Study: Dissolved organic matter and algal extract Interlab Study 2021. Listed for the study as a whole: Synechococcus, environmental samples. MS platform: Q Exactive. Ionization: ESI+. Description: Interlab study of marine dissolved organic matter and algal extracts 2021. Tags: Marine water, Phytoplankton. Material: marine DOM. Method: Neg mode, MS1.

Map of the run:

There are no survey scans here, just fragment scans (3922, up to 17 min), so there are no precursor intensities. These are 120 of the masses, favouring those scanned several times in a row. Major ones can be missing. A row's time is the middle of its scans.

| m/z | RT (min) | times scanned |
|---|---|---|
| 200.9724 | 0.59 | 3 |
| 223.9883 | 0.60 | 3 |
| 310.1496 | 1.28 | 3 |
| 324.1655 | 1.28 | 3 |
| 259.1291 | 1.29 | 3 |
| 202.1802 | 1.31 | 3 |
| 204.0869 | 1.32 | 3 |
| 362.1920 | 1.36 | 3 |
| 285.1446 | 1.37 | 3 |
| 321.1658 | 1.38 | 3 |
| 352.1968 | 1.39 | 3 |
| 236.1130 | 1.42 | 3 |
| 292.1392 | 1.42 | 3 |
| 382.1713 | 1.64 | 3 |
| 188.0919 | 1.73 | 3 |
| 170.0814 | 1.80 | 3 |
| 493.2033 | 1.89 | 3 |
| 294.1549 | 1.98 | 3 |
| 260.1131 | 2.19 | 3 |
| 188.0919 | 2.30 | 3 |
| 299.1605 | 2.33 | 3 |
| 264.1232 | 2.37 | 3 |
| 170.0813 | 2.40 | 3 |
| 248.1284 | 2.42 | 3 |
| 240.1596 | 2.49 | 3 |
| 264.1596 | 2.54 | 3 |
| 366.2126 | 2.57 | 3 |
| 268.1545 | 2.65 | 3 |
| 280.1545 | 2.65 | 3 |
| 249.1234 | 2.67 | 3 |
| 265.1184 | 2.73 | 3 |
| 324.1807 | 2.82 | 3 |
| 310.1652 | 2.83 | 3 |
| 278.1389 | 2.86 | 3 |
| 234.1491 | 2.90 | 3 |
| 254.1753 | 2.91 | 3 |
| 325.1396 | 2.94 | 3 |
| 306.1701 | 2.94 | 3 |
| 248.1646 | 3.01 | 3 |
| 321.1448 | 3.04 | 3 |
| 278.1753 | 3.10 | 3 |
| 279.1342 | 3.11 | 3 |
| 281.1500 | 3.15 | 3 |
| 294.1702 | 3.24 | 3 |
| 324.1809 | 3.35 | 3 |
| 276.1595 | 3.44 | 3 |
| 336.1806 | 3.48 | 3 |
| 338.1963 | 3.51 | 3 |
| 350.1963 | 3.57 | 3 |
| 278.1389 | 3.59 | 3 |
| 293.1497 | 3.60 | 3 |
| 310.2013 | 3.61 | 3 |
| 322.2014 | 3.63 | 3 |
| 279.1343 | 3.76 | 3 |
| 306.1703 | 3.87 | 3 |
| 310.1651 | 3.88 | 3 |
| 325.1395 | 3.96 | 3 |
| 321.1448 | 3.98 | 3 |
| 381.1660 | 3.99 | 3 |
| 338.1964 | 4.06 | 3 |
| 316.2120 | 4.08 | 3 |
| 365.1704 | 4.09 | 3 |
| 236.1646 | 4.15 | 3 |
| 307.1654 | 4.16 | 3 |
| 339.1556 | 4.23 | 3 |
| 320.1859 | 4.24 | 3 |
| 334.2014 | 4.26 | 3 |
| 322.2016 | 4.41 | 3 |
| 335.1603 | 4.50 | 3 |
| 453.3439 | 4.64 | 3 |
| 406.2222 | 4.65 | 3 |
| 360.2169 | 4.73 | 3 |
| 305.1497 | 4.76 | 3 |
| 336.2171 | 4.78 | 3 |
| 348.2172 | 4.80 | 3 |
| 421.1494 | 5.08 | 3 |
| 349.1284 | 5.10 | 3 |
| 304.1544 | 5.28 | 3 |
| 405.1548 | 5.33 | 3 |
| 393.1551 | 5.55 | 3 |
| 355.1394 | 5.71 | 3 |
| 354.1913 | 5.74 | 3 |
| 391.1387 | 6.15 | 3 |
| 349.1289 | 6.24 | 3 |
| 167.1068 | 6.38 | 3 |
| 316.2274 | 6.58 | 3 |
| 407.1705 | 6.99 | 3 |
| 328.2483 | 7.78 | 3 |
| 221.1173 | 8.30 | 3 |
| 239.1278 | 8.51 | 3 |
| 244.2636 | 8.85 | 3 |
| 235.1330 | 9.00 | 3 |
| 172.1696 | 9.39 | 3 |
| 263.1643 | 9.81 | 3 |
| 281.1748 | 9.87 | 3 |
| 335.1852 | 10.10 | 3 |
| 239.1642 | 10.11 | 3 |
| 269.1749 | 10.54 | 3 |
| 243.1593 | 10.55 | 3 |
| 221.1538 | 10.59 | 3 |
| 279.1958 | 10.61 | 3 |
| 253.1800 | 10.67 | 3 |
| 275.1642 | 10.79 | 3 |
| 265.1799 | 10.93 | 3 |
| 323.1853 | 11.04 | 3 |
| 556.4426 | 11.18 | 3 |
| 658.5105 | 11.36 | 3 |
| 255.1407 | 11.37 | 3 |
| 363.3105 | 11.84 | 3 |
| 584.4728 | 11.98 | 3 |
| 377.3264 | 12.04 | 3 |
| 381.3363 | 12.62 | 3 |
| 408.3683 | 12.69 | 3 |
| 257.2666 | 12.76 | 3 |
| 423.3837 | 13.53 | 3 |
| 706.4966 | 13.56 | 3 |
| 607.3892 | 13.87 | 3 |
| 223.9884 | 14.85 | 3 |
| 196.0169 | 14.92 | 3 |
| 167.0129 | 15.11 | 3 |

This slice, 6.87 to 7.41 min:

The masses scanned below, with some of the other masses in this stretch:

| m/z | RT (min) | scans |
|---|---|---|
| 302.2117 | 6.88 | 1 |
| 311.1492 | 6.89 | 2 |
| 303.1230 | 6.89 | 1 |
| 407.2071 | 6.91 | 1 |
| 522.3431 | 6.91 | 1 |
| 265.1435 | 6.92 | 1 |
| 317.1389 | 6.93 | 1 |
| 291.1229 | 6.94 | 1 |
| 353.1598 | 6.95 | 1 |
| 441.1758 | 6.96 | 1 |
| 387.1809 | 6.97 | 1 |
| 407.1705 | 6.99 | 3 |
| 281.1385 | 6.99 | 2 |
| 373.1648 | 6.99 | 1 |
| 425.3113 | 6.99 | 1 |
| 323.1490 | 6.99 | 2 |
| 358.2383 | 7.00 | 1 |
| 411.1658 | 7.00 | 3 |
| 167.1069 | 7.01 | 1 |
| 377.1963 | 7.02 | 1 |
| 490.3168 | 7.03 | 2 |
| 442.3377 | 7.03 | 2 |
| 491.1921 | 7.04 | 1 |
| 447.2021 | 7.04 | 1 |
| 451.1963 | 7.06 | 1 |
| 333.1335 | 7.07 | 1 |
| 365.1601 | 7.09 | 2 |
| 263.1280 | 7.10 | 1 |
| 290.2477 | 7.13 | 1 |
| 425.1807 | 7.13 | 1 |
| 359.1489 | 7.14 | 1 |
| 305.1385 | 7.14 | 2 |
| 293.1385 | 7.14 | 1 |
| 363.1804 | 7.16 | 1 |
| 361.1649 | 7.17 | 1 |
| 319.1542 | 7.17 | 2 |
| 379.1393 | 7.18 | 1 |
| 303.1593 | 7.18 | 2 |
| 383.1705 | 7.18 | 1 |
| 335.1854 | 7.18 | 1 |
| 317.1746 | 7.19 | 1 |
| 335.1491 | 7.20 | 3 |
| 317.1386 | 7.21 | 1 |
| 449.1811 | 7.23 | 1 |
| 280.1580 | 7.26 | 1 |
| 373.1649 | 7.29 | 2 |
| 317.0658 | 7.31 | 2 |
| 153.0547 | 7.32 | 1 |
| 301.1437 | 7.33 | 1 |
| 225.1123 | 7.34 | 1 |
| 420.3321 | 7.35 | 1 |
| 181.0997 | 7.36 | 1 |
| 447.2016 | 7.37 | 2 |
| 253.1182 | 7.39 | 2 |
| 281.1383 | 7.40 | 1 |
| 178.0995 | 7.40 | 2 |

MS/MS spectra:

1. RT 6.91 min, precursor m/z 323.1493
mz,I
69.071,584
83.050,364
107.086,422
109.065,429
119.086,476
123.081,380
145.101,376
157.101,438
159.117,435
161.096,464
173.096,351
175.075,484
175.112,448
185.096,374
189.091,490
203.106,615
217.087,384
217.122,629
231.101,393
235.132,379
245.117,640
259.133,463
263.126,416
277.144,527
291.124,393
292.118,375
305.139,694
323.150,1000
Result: Likely formula C17H22O6 ([M+H]+, ion C17H23O6+).
Peak formulas, by exact mass: 69.071: C5H9+; 83.050: C5H7O+; 107.086: C8H11+; 109.065: C7H9O+; 119.086: C9H11+; 145.101: C11H13+; 157.101: C12H13+; 159.117: C12H15+; 161.096: C11H13O+; 173.096: C12H13O+; 175.075: C11H11O2+; 175.112: C12H15O+; 185.096: C13H13O+; 189.091: C12H13O2+; 203.106: C13H15O2+; 217.087: C13H13O3+; 217.122: C14H17O2+; 259.133: C16H19O3+; 277.144: C16H21O4+; 291.124: C16H19O5+; 305.139: C17H21O5+; 323.150: C17H23O6+ (precursor)

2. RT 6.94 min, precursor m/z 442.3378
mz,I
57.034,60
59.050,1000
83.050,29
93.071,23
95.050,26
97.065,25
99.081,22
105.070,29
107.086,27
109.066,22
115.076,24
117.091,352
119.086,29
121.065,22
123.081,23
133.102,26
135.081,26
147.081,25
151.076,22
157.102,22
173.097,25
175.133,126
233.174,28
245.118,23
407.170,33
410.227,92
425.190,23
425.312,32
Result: [M+NH4]+ of C21H44O8; best candidate, uncertain: PPG (7), CC(O)COC(C)COC(C)COC(C)COC(C)COC(C)COC(C)CO. Likely class: Organooxygen compounds.
Peak formulas, by exact mass: 57.034: C3H5O+; 59.050: C3H7O+; 117.091: C6H13O2+; 175.133: C9H19O3+
Ranked candidates for C21H44O8 [M+NH4]+: PPG (7), CC(O)COC(C)COC(C)COC(C)COC(C)COC(C)COC(C)CO: 0.68; CC(O)COCC(C)OCC(C)OCC(C)OCC(C)OCC(C)OCC(C)O: 0.05; other: 0.27

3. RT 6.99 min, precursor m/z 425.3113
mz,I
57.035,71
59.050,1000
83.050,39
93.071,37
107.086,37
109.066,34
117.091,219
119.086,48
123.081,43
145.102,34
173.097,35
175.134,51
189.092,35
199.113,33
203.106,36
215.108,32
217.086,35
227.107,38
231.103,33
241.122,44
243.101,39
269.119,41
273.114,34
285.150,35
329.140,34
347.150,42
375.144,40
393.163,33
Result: Appears at about the same time as scan 2, and together they fit one molecule, C21H44O8, as [M+NH4]+ there and [M+H]+ here. [M+H]+ of C21H44O8, probably PPG (7), CC(O)COC(C)COC(C)COC(C)COC(C)COC(C)COC(C)CO. Likely class: Organooxygen compounds.
Peak formulas, by exact mass: 57.035: C3H5O+; 59.050: C3H7O+; 117.091: C6H13O2+; 119.086: C9H11+; 175.134: C9H19O3+
Ranked candidates for C21H44O8 [M+H]+: PPG (7), CC(O)COC(C)COC(C)COC(C)COC(C)COC(C)COC(C)CO: 0.79; other: 0.21

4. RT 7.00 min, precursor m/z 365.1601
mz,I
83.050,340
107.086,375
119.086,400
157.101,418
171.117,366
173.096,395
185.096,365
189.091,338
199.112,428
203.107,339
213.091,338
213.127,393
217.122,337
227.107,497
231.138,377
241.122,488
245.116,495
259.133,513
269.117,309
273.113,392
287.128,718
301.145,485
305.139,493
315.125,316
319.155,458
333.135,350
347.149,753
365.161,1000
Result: Likely formula C19H24O7 ([M+H]+, ion C19H25O7+).
Peak formulas, by exact mass: 83.050: C5H7O+; 107.086: C8H11+; 119.086: C9H11+; 157.101: C12H13+; 171.117: C13H15+; 173.096: C12H13O+; 185.096: C13H13O+; 189.091: C12H13O2+; 199.112: C14H15O+; 203.107: C13H15O2+; 213.091: C14H13O2+; 213.127: C15H17O+; 227.107: C15H15O2+; 241.122: C16H17O2+; 273.113: C16H17O4+; 287.128: C17H19O4+; 301.145: C18H21O4+; 305.139: C17H21O5+; 319.155: C18H23O5+; 333.135: C18H21O6+; 347.149: C19H23O6+; 365.161: C19H25O7+ (precursor)

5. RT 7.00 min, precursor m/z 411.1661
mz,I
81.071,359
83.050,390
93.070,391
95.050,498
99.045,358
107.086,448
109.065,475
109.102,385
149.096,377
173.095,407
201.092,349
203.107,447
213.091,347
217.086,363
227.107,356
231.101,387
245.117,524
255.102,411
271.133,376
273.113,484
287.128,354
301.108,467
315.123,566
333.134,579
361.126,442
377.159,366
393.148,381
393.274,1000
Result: Likely formula C20H26O9 ([M+H]+, ion C20H27O9+).
Peak formulas, by exact mass: 81.071: C6H9+; 83.050: C5H7O+; 93.070: C7H9+; 95.050: C6H7O+; 99.045: C5H7O2+; 107.086: C8H11+; 109.065: C7H9O+; 109.102: C8H13+; 149.096: C10H13O+; 201.092: C13H13O2+; 203.107: C13H15O2+; 213.091: C14H13O2+; 217.086: C13H13O3+; 227.107: C15H15O2+; 271.133: C17H19O3+; 273.113: C16H17O4+; 287.128: C17H19O4+; 301.108: C17H17O5+; 315.123: C18H19O5+; 333.134: C18H21O6+

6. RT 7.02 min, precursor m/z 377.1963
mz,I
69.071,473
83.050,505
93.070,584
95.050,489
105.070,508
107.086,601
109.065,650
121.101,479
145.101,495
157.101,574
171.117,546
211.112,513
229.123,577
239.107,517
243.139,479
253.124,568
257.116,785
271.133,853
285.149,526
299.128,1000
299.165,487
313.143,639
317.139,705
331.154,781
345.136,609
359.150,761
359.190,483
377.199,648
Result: Likely formula C21H28O6 ([M+H]+, ion C21H29O6+).
Peak formulas, by exact mass: 69.071: C5H9+; 83.050: C5H7O+; 93.070: C7H9+; 95.050: C6H7O+; 105.070: C8H9+; 107.086: C8H11+; 109.065: C7H9O+; 145.101: C11H13+; 157.101: C12H13+; 171.117: C13H15+; 211.112: C15H15O+; 229.123: C15H17O2+; 243.139: C16H19O2+; 271.133: C17H19O3+; 285.149: C18H21O3+; 299.128: C18H19O4+; 299.165: C19H23O3+; 317.139: C18H21O5+; 331.154: C19H23O5+; 377.199: C21H29O6+ (precursor)

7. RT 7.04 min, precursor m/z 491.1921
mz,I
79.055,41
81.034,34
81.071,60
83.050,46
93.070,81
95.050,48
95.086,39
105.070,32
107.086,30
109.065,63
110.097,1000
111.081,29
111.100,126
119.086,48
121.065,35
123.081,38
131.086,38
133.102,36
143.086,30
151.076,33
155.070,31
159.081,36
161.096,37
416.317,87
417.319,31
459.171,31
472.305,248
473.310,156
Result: Low-mass fragments fit 110.097 C7H12N+, 109.065 C7H9O+, 93.070 C7H9+, 81.071 C6H9+.

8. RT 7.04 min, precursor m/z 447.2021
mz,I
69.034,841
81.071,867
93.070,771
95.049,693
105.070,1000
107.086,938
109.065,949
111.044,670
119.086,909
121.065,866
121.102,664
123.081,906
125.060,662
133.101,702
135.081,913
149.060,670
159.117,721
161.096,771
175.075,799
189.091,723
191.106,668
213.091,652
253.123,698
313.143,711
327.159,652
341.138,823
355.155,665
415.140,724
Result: Likely formula C24H30O8 ([M+H]+, ion C24H31O8+).
Peak formulas, by exact mass: 69.034: C4H5O+; 81.071: C6H9+; 93.070: C7H9+; 95.049: C6H7O+; 105.070: C8H9+; 107.086: C8H11+; 109.065: C7H9O+; 111.044: C6H7O2+; 119.086: C9H11+; 121.065: C8H9O+; 125.060: C7H9O2+; 135.081: C9H11O+; 149.060: C9H9O2+; 159.117: C12H15+; 161.096: C11H13O+; 175.075: C11H11O2+; 189.091: C12H13O2+; 191.106: C12H15O2+; 213.091: C14H13O2+; 253.123: C17H17O2+; 341.138: C20H21O5+; 355.155: C21H23O5+

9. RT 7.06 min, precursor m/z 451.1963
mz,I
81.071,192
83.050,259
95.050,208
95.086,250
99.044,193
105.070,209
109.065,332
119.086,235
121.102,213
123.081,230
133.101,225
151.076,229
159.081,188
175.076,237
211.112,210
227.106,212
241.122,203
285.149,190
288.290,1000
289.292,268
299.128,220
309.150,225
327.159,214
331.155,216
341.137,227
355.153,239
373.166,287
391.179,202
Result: Likely formula C23H30O9 ([M+H]+, ion C23H31O9+).
Peak formulas, by exact mass: 81.071: C6H9+; 83.050: C5H7O+; 95.050: C6H7O+; 95.086: C7H11+; 99.044: C5H7O2+; 105.070: C8H9+; 109.065: C7H9O+; 119.086: C9H11+; 151.076: C9H11O2+; 159.081: C11H11O+; 175.076: C11H11O2+; 211.112: C15H15O+; 285.149: C18H21O3+; 299.128: C18H19O4+; 309.150: C20H21O3+; 327.159: C20H23O4+; 331.155: C19H23O5+; 373.166: C21H25O6+

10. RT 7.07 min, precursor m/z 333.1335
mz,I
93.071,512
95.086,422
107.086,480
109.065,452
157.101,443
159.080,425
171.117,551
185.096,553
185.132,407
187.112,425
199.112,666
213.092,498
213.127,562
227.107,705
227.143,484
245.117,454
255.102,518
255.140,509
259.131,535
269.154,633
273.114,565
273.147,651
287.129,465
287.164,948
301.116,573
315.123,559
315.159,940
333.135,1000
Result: Best ion formula, uncertain: C18H21O6+.
Peak formulas, by exact mass: 93.071: C7H9+; 95.086: C7H11+; 107.086: C8H11+; 109.065: C7H9O+; 157.101: C12H13+; 159.080: C11H11O+; 171.117: C13H15+; 185.096: C13H13O+; 185.132: C14H17+; 187.112: C13H15O+; 199.112: C14H15O+; 213.092: C14H13O2+; 213.127: C15H17O+; 227.107: C15H15O2+; 227.143: C16H19O+; 255.102: C16H15O3+; 255.140: C17H19O2+; 273.114: C16H17O4+; 287.129: C17H19O4+; 315.123: C18H19O5+; 333.135: C18H21O6+ (precursor)

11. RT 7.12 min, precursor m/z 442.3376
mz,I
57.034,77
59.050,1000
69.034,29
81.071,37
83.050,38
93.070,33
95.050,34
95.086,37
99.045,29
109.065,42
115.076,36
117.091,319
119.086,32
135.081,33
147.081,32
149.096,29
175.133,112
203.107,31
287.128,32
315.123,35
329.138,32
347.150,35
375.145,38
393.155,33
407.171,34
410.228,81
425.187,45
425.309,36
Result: Elutes with scan 3, and the two masses fit one molecule, C21H44O8, as [M+H]+ there and [M+NH4]+ here. [M+NH4]+ of C21H44O8; best candidate, uncertain: PPG (7), CC(O)COC(C)COC(C)COC(C)COC(C)COC(C)COC(C)CO. Likely class: Organooxygen compounds.
Peak formulas, by exact mass: 57.034: C3H5O+; 59.050: C3H7O+; 109.065: C7H9O+; 117.091: C6H13O2+; 175.133: C9H19O3+
Ranked candidates for C21H44O8 [M+NH4]+: PPG (7), CC(O)COC(C)COC(C)COC(C)COC(C)COC(C)COC(C)CO: 0.67; CC(O)COCC(C)OCC(C)OCC(C)OCC(C)OCC(C)OCC(C)O: 0.05; other: 0.28

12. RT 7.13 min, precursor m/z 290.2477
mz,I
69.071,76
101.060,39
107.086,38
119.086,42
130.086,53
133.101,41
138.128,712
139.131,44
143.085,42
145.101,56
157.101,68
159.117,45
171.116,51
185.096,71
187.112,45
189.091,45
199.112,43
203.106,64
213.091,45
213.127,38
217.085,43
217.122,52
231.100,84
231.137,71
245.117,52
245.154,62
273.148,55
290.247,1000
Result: Low-mass fragments fit 145.101 C11H13+, 138.128 C9H16N+, 119.086 C9H11+, 107.086 C8H11+, 69.071 C5H9+. Tentative formulas, best first: C19H32NO+ 0.30.

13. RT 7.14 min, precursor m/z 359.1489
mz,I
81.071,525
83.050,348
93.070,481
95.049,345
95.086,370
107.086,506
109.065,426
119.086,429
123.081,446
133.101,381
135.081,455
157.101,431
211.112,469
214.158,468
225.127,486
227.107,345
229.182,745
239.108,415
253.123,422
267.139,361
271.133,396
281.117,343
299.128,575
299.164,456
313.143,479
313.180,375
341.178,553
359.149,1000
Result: Ion formula C20H23O6+; adduct and structure open.
Peak formulas, by exact mass: 81.071: C6H9+; 83.050: C5H7O+; 93.070: C7H9+; 95.049: C6H7O+; 95.086: C7H11+; 107.086: C8H11+; 109.065: C7H9O+; 119.086: C9H11+; 135.081: C9H11O+; 157.101: C12H13+; 211.112: C15H15O+; 225.127: C16H17O+; 227.107: C15H15O2+; 239.108: C16H15O2+; 253.123: C17H17O2+; 267.139: C18H19O2+; 281.117: C18H17O3+; 299.128: C18H19O4+; 313.143: C19H21O4+; 359.149: C20H23O6+ (precursor)

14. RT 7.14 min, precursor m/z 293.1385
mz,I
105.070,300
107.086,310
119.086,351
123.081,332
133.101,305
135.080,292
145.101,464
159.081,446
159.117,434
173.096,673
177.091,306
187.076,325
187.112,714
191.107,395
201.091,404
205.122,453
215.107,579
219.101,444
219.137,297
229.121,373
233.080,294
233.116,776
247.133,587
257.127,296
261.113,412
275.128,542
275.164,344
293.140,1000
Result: Ion formula C16H21O5+; adduct and structure open.
Peak formulas, by exact mass: 105.070: C8H9+; 107.086: C8H11+; 119.086: C9H11+; 135.080: C9H11O+; 145.101: C11H13+; 159.081: C11H11O+; 159.117: C12H15+; 173.096: C12H13O+; 177.091: C11H13O2+; 187.076: C12H11O2+; 187.112: C13H15O+; 191.107: C12H15O2+; 205.122: C13H17O2+; 215.107: C14H15O2+; 247.133: C15H19O3+; 261.113: C15H17O4+; 275.128: C16H19O4+; 293.140: C16H21O5+ (precursor)

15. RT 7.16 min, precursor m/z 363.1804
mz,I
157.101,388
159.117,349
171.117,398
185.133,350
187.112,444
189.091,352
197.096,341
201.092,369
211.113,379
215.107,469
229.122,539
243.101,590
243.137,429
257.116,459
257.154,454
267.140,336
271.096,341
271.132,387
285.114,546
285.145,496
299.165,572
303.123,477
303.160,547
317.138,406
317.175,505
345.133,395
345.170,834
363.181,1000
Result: Likely formula C20H26O6 ([M+H]+, ion C20H27O6+).
Peak formulas, by exact mass: 157.101: C12H13+; 159.117: C12H15+; 171.117: C13H15+; 185.133: C14H17+; 187.112: C13H15O+; 189.091: C12H13O2+; 197.096: C14H13O+; 201.092: C13H13O2+; 211.113: C15H15O+; 215.107: C14H15O2+; 229.122: C15H17O2+; 257.154: C17H21O2+; 267.140: C18H19O2+; 285.114: C17H17O4+; 299.165: C19H23O3+; 303.123: C17H19O5+; 303.160: C18H23O4+; 317.175: C19H25O4+; 345.170: C20H25O5+; 363.181: C20H27O6+ (precursor)

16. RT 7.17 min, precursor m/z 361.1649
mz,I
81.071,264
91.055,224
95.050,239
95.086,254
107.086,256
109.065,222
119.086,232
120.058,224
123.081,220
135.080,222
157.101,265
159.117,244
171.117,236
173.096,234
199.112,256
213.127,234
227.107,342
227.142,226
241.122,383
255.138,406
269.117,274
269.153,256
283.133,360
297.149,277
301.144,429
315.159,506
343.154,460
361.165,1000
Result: Likely formula C20H24O6 ([M+H]+, ion C20H25O6+).
Peak formulas, by exact mass: 81.071: C6H9+; 91.055: C7H7+; 95.050: C6H7O+; 95.086: C7H11+; 107.086: C8H11+; 109.065: C7H9O+; 119.086: C9H11+; 120.058: C8H8O+•; 135.080: C9H11O+; 157.101: C12H13+; 159.117: C12H15+; 171.117: C13H15+; 173.096: C12H13O+; 199.112: C14H15O+; 213.127: C15H17O+; 227.107: C15H15O2+; 241.122: C16H17O2+; 255.138: C17H19O2+; 269.117: C17H17O3+; 297.149: C19H21O3+; 301.144: C18H21O4+; 343.154: C20H23O5+; 361.165: C20H25O6+ (precursor)

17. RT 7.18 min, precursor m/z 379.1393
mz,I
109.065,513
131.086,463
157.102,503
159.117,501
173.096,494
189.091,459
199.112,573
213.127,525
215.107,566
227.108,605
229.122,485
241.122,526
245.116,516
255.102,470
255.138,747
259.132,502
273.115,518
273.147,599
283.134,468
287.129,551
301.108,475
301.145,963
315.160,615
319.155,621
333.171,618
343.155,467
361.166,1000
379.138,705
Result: Likely calcium adduct ion: CaC14H26N3O5Na+.

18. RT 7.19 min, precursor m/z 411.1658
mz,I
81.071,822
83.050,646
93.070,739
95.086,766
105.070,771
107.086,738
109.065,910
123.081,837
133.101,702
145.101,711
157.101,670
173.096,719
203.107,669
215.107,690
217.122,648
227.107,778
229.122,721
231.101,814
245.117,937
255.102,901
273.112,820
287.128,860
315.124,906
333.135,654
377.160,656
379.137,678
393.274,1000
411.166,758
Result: Best ion formula, uncertain: C20H27O9+.
Peak formulas, by exact mass: 81.071: C6H9+; 83.050: C5H7O+; 93.070: C7H9+; 95.086: C7H11+; 105.070: C8H9+; 107.086: C8H11+; 109.065: C7H9O+; 145.101: C11H13+; 157.101: C12H13+; 173.096: C12H13O+; 203.107: C13H15O2+; 215.107: C14H15O2+; 217.122: C14H17O2+; 227.107: C15H15O2+; 229.122: C15H17O2+; 273.112: C16H17O4+; 315.124: C18H19O5+; 333.135: C18H21O6+; 411.166: C20H27O9+ (precursor)

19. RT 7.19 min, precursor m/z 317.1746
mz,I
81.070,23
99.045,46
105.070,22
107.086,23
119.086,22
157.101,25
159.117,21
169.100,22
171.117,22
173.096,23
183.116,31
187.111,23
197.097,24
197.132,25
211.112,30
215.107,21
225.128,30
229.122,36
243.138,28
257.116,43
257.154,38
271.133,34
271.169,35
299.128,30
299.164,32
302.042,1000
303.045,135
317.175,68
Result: Ion formula C19H25O4+; adduct and structure open. This ion alone may not settle the call.

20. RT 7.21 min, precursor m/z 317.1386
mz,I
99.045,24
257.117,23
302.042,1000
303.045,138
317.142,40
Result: Ion formula C18H21O5+; adduct and structure open. Possibly formed in the source.

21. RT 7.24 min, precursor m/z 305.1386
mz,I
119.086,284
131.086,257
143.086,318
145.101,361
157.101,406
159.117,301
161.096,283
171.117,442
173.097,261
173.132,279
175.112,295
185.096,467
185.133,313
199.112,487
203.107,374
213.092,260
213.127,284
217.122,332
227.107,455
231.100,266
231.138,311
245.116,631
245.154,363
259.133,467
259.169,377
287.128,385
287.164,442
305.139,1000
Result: Ion formula C17H21O5+; adduct and structure open.
Peak formulas, by exact mass: 119.086: C9H11+; 131.086: C10H11+; 143.086: C11H11+; 145.101: C11H13+; 157.101: C12H13+; 159.117: C12H15+; 161.096: C11H13O+; 171.117: C13H15+; 173.097: C12H13O+; 173.132: C13H17+; 175.112: C12H15O+; 185.096: C13H13O+; 185.133: C14H17+; 199.112: C14H15O+; 203.107: C13H15O2+; 213.092: C14H13O2+; 227.107: C15H15O2+; 259.133: C16H19O3+; 287.128: C17H19O4+; 305.139: C17H21O5+ (precursor)

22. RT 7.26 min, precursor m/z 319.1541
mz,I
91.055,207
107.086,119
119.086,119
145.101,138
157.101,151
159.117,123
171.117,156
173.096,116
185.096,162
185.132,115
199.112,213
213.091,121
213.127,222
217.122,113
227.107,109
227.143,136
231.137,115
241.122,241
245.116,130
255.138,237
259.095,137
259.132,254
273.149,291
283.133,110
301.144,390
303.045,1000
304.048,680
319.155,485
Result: Likely formula C18H22O5 ([M+H]+, ion C18H23O5+).
Peak formulas, by exact mass: 91.055: C7H7+; 107.086: C8H11+; 119.086: C9H11+; 145.101: C11H13+; 157.101: C12H13+; 159.117: C12H15+; 171.117: C13H15+; 173.096: C12H13O+; 185.096: C13H13O+; 185.132: C14H17+; 199.112: C14H15O+; 213.091: C14H13O2+; 213.127: C15H17O+; 217.122: C14H17O2+; 227.107: C15H15O2+; 227.143: C16H19O+; 241.122: C16H17O2+; 255.138: C17H19O2+; 273.149: C17H21O3+; 283.133: C18H19O3+; 301.144: C18H21O4+; 319.155: C18H23O5+ (precursor)

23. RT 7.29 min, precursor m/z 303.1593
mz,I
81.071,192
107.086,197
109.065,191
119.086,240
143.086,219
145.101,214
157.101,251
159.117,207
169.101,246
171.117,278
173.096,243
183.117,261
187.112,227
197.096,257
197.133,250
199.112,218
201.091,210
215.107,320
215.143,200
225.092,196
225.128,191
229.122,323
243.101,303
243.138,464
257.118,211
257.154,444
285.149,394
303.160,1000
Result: Ion formula C18H23O4+; adduct and structure open.
Peak formulas, by exact mass: 81.071: C6H9+; 107.086: C8H11+; 109.065: C7H9O+; 119.086: C9H11+; 143.086: C11H11+; 145.101: C11H13+; 157.101: C12H13+; 159.117: C12H15+; 169.101: C13H13+; 171.117: C13H15+; 173.096: C12H13O+; 183.117: C14H15+; 187.112: C13H15O+; 197.096: C14H13O+; 197.133: C15H17+; 199.112: C14H15O+; 201.091: C13H13O2+; 215.107: C14H15O2+; 225.092: C15H13O2+; 225.128: C16H17O+; 229.122: C15H17O2+; 257.118: C16H17O3+; 257.154: C17H21O2+; 285.149: C18H21O3+; 303.160: C18H23O4+ (precursor)

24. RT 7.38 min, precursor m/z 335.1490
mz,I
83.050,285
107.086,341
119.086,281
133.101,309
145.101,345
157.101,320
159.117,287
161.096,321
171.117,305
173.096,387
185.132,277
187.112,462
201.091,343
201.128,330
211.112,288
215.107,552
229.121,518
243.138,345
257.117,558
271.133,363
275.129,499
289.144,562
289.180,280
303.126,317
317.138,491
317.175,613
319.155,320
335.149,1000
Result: Ion formula C18H23O6+; adduct and structure open.
Peak formulas, by exact mass: 83.050: C5H7O+; 107.086: C8H11+; 119.086: C9H11+; 145.101: C11H13+; 157.101: C12H13+; 159.117: C12H15+; 161.096: C11H13O+; 171.117: C13H15+; 173.096: C12H13O+; 185.132: C14H17+; 187.112: C13H15O+; 201.091: C13H13O2+; 201.128: C14H17O+; 211.112: C15H15O+; 215.107: C14H15O2+; 243.138: C16H19O2+; 271.133: C17H19O3+; 275.129: C16H19O4+; 289.144: C17H21O4+; 317.138: C18H21O5+; 335.149: C18H23O6+ (precursor)

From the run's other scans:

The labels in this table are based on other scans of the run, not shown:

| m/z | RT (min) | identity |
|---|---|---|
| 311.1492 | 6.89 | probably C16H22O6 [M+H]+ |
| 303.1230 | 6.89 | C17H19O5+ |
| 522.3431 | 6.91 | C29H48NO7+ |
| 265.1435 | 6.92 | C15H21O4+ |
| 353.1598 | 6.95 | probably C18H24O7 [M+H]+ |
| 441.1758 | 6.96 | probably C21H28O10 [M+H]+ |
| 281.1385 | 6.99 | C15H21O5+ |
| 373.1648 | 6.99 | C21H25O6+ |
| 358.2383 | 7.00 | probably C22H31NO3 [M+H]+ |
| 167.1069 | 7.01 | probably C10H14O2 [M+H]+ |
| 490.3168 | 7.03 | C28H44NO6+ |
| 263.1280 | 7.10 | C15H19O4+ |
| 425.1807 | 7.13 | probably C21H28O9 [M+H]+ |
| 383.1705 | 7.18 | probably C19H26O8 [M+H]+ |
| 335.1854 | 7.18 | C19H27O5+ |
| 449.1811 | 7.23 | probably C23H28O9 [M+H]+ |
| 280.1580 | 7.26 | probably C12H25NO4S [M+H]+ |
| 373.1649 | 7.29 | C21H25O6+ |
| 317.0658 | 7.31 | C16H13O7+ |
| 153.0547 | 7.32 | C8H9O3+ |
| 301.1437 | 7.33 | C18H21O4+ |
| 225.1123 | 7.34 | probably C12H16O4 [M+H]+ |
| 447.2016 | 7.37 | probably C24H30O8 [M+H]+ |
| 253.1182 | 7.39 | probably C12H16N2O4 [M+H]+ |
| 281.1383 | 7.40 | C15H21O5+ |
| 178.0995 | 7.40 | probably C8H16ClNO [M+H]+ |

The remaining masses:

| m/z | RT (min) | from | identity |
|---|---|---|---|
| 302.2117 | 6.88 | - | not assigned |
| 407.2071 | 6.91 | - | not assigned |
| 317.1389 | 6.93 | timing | probably [M+H-2H2O]+ of the molecule that gives 353.1598 (C18H24O7) |
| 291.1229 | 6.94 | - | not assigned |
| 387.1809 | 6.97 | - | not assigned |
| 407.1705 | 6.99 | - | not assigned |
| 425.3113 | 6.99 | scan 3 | likely PPG (7), C21H44O8 [M+H]+, usually a lab contaminant |
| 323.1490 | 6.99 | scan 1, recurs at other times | probably C17H22O6 [M+H]+ (perhaps background, or a peak's tail) |
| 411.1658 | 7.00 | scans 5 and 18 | probably C20H26O9 [M+H]+ |
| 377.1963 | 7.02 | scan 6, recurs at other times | probably C21H28O6 [M+H]+ (perhaps background, or a peak's tail) |
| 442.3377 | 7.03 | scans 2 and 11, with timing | probably [M+NH4]+ of the molecule that gives 425.3113 (likely PPG (7)), usually a lab contaminant |
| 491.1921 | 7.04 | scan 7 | not assigned |
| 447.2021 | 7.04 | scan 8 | probably C24H30O8 [M+H]+ |
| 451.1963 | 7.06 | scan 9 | probably C23H30O9 [M+H]+ |
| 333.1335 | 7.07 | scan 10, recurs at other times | tentatively C18H21O6+ (perhaps background, or a peak's tail) |
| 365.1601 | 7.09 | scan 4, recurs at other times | probably C19H24O7 [M+H]+ (perhaps background, or a peak's tail) |
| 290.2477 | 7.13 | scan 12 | not assigned |
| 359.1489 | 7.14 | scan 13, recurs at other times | C20H23O6+ (perhaps background, or a peak's tail) |
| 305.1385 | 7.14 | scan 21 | C17H21O5+ |
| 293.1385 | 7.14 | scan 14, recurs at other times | C16H21O5+ (perhaps background, or a peak's tail) |
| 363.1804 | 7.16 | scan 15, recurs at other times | probably C20H26O6 [M+H]+ (perhaps background, or a peak's tail) |
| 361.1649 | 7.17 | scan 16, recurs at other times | probably C20H24O6 [M+H]+ (perhaps background, or a peak's tail) |
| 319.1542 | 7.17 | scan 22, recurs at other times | probably C18H22O5 [M+H]+ (perhaps background, or a peak's tail) |
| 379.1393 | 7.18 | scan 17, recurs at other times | probably a calcium adduct ion (perhaps background, or a peak's tail) |
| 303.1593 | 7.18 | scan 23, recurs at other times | C18H23O4+ (perhaps background, or a peak's tail) |
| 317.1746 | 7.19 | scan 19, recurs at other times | probably C19H25O4+ (perhaps background, or a peak's tail) |
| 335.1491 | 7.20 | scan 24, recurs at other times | C18H23O6+ (perhaps background, or a peak's tail) |
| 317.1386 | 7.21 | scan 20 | probably C18H21O5+ |
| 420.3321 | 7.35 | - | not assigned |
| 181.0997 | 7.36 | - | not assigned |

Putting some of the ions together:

- At 6.95 min, 2 masses probably come from one molecule, C18H24O7: 353.1598 [M+H]+ and 317.1389 [M+H-2H2O]+.
- At 6.99 min, 2 masses probably come from one molecule, likely PPG (7) (C21H44O8), usually a lab contaminant: 425.3113 [M+H]+ and 442.3377 [M+NH4]+.